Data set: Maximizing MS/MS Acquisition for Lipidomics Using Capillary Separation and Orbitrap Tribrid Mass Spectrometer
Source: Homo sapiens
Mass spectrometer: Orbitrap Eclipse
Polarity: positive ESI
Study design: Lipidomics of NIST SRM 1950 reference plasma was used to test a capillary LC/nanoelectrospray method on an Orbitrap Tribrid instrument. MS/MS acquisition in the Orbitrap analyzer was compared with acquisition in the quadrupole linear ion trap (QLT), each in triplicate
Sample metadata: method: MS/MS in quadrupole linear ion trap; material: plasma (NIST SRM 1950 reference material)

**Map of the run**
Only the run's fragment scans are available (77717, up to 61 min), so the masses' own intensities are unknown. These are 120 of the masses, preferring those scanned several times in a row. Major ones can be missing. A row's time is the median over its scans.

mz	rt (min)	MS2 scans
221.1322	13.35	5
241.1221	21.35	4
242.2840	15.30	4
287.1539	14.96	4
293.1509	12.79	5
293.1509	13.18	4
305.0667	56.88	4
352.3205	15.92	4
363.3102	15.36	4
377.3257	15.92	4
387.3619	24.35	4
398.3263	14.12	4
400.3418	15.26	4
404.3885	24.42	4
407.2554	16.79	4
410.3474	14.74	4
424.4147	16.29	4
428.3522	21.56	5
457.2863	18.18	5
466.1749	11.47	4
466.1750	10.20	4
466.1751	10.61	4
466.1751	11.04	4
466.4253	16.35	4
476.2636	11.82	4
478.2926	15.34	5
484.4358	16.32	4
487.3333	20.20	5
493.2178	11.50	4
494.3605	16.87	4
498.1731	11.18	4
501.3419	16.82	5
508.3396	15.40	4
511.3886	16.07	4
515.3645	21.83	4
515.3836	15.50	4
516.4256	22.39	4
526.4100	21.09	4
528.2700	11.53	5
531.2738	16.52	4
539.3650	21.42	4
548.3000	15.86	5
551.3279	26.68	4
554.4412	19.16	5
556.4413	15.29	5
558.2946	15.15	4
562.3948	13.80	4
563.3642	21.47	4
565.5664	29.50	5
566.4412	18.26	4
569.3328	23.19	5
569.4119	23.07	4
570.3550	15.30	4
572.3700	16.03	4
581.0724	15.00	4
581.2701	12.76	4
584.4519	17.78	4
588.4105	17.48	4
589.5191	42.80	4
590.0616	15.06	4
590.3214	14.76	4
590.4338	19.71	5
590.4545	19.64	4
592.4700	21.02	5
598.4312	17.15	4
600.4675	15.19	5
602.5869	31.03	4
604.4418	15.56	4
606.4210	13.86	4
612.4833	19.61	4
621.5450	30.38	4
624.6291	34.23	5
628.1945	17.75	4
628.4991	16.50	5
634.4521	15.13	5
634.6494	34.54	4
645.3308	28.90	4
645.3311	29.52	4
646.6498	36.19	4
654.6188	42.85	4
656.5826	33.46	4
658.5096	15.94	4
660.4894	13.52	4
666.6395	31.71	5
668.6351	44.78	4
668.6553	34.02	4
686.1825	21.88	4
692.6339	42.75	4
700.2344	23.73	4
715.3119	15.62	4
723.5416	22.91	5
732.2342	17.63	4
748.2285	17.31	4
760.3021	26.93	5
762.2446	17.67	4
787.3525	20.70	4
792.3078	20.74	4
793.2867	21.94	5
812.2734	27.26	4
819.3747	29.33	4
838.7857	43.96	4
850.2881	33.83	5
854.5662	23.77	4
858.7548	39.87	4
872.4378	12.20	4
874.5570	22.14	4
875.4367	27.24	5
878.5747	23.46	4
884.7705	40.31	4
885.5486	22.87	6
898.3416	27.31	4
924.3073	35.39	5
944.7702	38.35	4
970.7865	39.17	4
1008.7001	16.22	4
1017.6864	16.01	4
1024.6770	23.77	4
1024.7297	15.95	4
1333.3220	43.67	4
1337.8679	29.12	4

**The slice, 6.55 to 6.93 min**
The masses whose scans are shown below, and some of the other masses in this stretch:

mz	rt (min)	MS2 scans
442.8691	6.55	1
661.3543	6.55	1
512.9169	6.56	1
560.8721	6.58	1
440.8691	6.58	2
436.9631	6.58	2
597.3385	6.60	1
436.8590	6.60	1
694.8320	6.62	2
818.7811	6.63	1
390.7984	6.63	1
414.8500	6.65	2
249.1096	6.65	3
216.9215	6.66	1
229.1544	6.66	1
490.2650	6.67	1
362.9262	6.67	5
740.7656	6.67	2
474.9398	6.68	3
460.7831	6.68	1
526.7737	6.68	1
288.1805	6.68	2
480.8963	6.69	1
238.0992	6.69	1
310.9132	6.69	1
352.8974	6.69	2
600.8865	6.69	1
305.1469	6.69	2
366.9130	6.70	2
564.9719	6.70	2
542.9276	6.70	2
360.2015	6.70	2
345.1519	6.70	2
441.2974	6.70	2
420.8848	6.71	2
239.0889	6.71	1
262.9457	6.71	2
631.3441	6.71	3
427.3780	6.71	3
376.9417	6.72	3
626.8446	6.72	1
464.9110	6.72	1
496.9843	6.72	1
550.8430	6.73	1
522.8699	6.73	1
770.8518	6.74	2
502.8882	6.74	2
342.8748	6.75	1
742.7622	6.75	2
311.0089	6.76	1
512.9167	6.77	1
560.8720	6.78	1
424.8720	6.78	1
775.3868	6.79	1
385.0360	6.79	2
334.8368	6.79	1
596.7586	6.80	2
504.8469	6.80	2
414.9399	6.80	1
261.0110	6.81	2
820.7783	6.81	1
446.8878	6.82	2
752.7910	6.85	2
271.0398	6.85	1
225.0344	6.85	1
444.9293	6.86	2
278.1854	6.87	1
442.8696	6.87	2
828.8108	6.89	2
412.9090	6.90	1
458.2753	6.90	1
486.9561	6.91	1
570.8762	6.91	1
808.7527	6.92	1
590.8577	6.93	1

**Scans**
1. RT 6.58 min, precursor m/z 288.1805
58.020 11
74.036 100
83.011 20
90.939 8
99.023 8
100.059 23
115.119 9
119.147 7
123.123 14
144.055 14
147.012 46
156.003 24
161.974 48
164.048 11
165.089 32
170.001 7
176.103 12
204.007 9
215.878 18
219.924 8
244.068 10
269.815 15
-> Best ion formula, uncertain: C14H26NO5+. Some main peaks are unassigned, so the spectrum may be mixed.

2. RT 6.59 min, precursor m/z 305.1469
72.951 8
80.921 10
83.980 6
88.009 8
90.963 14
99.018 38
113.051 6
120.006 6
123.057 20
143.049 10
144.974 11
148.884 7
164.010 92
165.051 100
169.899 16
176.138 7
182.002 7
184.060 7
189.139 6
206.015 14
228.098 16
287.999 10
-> Best ion formula, uncertain: C14H22N2NaO4+.
Peaks:
- m/z 99.018 C3H3N2O2+
- m/z 120.006 C4H3NNaO2+ loss of C10H19NO2
- m/z 143.049 C10H7O+
- m/z 165.051 C7H10NaO3+ loss of C7H12N2O
- m/z 184.060 C8H10NO4+ loss of C6H12NNa
- m/z 189.139 C12H17N2+ loss of C2H5NaO4
- m/z 228.098 C12H15NNaO2+ loss of C2H7NO2

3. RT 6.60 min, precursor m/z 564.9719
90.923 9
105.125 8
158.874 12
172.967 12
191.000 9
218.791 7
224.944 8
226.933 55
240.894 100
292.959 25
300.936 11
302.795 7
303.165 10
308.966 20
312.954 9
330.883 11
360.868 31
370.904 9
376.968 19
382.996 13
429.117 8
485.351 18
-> Likely inorganic or metal-containing ion.

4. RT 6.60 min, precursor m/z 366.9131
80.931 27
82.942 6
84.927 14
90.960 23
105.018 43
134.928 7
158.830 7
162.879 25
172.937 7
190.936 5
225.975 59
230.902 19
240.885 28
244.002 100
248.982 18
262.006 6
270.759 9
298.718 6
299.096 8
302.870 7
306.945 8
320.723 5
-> Likely inorganic or metal-containing ion.

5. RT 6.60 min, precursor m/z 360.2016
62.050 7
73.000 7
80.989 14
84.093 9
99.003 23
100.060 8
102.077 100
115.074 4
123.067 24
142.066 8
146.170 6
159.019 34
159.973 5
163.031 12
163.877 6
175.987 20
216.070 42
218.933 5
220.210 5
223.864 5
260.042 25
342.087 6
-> Composition C17H30NO7+; not identified further. This scan alone may not settle the call.

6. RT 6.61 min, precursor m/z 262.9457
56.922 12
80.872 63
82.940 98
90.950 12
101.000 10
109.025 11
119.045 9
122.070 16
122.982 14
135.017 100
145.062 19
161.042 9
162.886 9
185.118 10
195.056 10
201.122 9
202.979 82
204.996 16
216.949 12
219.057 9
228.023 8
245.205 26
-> No confident formula. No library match.

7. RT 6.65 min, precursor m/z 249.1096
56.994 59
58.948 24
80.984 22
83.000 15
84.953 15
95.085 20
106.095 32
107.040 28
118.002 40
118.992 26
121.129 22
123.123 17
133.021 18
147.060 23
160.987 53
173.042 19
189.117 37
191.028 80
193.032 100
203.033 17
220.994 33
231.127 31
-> Best ion formula, uncertain: C12H18NaO4+.

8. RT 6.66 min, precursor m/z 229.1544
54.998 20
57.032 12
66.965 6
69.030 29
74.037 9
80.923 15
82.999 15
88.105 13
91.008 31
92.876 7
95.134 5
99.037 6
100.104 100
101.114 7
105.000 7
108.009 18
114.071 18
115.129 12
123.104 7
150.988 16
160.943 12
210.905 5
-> Best ion formula, uncertain: C11H21N2O3+. This scan alone may not settle the call. Some main peaks are unassigned, so the spectrum may be mixed.

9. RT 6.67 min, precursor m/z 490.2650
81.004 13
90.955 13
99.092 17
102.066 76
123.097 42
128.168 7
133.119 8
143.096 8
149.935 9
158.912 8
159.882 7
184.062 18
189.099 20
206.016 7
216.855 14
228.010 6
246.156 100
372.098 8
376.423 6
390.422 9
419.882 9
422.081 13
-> No confident formula. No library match.

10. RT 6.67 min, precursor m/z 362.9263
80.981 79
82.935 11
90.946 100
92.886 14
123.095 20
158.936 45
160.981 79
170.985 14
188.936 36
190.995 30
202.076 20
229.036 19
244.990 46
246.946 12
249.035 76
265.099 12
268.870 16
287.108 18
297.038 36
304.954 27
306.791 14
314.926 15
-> Likely salt cluster ion.

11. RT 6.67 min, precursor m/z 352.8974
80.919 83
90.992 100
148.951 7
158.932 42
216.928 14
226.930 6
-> Likely inorganic or metal-containing ion.

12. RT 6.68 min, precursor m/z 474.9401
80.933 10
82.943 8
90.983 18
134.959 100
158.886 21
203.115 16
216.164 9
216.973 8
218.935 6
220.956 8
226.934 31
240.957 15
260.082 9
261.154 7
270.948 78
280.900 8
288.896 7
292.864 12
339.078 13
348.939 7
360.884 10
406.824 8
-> Likely inorganic or metal-containing ion.

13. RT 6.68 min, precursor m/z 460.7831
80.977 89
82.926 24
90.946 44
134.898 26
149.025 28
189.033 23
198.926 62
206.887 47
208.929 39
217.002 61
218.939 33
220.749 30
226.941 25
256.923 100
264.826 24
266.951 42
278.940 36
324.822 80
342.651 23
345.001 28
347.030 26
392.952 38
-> Likely inorganic or metal-containing ion.

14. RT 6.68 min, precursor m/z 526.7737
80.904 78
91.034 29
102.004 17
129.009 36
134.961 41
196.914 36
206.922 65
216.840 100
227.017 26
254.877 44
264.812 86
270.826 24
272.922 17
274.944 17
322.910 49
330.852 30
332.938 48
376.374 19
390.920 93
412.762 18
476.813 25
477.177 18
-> Likely inorganic or metal-containing ion.

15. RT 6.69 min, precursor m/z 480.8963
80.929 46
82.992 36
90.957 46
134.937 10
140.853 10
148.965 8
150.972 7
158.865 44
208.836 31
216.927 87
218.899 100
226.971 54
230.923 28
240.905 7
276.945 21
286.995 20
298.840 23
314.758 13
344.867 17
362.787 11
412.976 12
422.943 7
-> Likely inorganic or metal-containing ion.

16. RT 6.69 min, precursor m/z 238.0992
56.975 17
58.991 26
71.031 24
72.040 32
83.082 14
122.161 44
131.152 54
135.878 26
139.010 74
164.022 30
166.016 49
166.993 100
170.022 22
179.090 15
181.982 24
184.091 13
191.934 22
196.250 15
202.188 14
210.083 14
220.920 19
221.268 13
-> No confident formula. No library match.

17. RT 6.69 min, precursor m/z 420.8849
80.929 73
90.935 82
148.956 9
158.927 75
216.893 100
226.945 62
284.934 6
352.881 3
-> Likely inorganic or metal-containing ion.

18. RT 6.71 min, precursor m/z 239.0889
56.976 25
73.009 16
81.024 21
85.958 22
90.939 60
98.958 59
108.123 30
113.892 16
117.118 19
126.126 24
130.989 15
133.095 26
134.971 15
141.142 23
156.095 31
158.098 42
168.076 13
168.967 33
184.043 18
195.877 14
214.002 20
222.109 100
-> No confident formula. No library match.

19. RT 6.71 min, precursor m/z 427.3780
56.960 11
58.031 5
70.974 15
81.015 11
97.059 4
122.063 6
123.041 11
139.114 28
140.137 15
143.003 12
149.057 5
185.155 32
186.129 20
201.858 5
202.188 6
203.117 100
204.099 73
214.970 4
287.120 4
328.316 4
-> Composition C26H51O4+; not identified further. This scan alone may not settle the call. Some main peaks are unassigned, so the spectrum may be mixed.

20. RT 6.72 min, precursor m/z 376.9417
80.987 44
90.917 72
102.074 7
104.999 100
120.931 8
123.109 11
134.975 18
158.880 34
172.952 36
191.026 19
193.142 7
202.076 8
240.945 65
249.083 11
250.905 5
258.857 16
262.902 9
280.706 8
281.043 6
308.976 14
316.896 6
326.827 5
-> Likely inorganic or metal-containing ion.

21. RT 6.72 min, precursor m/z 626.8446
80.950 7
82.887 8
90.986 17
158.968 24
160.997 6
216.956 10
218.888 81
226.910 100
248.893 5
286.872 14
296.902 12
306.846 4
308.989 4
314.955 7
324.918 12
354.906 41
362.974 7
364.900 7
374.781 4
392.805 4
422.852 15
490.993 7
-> Likely inorganic or metal-containing ion.

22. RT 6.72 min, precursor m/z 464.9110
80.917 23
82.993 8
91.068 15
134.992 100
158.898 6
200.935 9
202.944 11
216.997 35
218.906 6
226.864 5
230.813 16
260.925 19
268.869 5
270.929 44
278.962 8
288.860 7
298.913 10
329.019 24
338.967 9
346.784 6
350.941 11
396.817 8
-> Likely inorganic or metal-containing ion.

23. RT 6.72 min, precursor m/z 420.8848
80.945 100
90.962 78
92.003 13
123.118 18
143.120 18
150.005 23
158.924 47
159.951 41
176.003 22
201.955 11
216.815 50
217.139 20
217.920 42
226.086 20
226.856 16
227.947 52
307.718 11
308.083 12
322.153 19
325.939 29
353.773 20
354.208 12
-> Likely inorganic or metal-containing ion. This scan alone may not settle the call.

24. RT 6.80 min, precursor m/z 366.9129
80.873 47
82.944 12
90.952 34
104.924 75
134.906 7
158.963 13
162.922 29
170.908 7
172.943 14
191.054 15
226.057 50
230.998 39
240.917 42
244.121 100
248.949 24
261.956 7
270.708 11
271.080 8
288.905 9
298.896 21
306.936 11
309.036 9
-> Likely inorganic or metal-containing ion.

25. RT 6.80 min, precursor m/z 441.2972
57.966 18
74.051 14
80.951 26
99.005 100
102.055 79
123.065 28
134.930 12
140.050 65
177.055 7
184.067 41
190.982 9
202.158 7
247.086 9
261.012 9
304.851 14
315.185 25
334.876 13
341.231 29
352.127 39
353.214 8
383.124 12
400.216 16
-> No confident formula. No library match.

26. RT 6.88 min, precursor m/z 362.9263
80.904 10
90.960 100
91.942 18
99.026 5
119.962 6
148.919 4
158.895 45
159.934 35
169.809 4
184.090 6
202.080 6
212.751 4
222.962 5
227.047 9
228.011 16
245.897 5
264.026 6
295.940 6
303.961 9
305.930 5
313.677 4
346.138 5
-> Likely salt cluster ion.

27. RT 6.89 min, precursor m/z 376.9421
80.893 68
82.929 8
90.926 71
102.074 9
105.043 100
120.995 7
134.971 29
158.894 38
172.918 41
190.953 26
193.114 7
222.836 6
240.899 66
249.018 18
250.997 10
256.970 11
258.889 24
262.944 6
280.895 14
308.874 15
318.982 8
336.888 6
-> Likely inorganic or metal-containing ion.

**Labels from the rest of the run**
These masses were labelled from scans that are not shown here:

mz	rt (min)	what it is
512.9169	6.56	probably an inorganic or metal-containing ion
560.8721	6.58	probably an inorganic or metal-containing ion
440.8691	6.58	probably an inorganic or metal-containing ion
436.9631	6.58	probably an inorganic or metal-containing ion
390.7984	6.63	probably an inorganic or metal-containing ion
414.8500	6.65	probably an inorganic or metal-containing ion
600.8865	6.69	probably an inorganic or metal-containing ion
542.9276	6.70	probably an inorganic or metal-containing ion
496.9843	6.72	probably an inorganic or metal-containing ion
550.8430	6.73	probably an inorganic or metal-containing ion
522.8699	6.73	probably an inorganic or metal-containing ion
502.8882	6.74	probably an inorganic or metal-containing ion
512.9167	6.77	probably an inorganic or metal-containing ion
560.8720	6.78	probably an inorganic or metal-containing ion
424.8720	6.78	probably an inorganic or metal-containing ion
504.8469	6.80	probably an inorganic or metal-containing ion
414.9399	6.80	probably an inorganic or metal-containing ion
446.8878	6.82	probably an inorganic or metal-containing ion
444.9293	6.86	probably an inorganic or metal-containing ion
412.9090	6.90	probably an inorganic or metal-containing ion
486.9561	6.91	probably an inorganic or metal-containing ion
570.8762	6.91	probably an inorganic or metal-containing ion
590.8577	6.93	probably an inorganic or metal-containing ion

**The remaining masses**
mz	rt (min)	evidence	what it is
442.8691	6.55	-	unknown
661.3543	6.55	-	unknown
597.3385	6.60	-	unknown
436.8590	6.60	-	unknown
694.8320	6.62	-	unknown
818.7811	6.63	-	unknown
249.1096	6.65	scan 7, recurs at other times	tentatively C12H18NaO4+ (perhaps background, or a peak's tail)
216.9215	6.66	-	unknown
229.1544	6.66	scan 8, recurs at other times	tentatively C11H21N2O3+ (the spectrum may be mixed) (perhaps background, or a peak's tail)
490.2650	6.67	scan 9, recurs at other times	unknown (perhaps background, or a peak's tail)
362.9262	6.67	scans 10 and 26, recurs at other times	probably a salt cluster ion (perhaps background, or a peak's tail)
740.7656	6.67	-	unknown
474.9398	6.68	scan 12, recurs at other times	probably an inorganic or metal-containing ion (perhaps background, or a peak's tail)
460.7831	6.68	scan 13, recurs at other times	probably an inorganic or metal-containing ion (perhaps background, or a peak's tail)
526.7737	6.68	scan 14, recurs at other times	probably an inorganic or metal-containing ion (perhaps background, or a peak's tail)
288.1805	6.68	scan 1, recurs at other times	tentatively C14H26NO5+ (the spectrum may be mixed) (perhaps background, or a peak's tail)
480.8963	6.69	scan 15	probably an inorganic or metal-containing ion
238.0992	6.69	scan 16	unknown
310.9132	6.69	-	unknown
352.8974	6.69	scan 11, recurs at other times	probably an inorganic or metal-containing ion (perhaps background, or a peak's tail)
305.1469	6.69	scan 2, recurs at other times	tentatively C14H22N2NaO4+ (perhaps background, or a peak's tail)
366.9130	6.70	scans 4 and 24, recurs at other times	probably an inorganic or metal-containing ion (perhaps background, or a peak's tail)
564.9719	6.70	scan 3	probably an inorganic or metal-containing ion
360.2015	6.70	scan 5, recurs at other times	probably C17H30NO7+ (perhaps background, or a peak's tail)
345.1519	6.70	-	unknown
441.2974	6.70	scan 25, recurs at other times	unknown (perhaps background, or a peak's tail)
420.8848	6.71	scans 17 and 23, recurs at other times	probably an inorganic or metal-containing ion (perhaps background, or a peak's tail)
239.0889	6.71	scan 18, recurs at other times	unknown (perhaps background, or a peak's tail)
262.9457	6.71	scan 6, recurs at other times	unknown (perhaps background, or a peak's tail)
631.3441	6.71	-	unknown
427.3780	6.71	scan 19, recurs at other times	probably C26H51O4+ (the spectrum may be mixed) (perhaps background, or a peak's tail)
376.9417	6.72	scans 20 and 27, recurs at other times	probably an inorganic or metal-containing ion (perhaps background, or a peak's tail)
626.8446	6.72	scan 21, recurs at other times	probably an inorganic or metal-containing ion (perhaps background, or a peak's tail)
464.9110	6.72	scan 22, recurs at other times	probably an inorganic or metal-containing ion (perhaps background, or a peak's tail)
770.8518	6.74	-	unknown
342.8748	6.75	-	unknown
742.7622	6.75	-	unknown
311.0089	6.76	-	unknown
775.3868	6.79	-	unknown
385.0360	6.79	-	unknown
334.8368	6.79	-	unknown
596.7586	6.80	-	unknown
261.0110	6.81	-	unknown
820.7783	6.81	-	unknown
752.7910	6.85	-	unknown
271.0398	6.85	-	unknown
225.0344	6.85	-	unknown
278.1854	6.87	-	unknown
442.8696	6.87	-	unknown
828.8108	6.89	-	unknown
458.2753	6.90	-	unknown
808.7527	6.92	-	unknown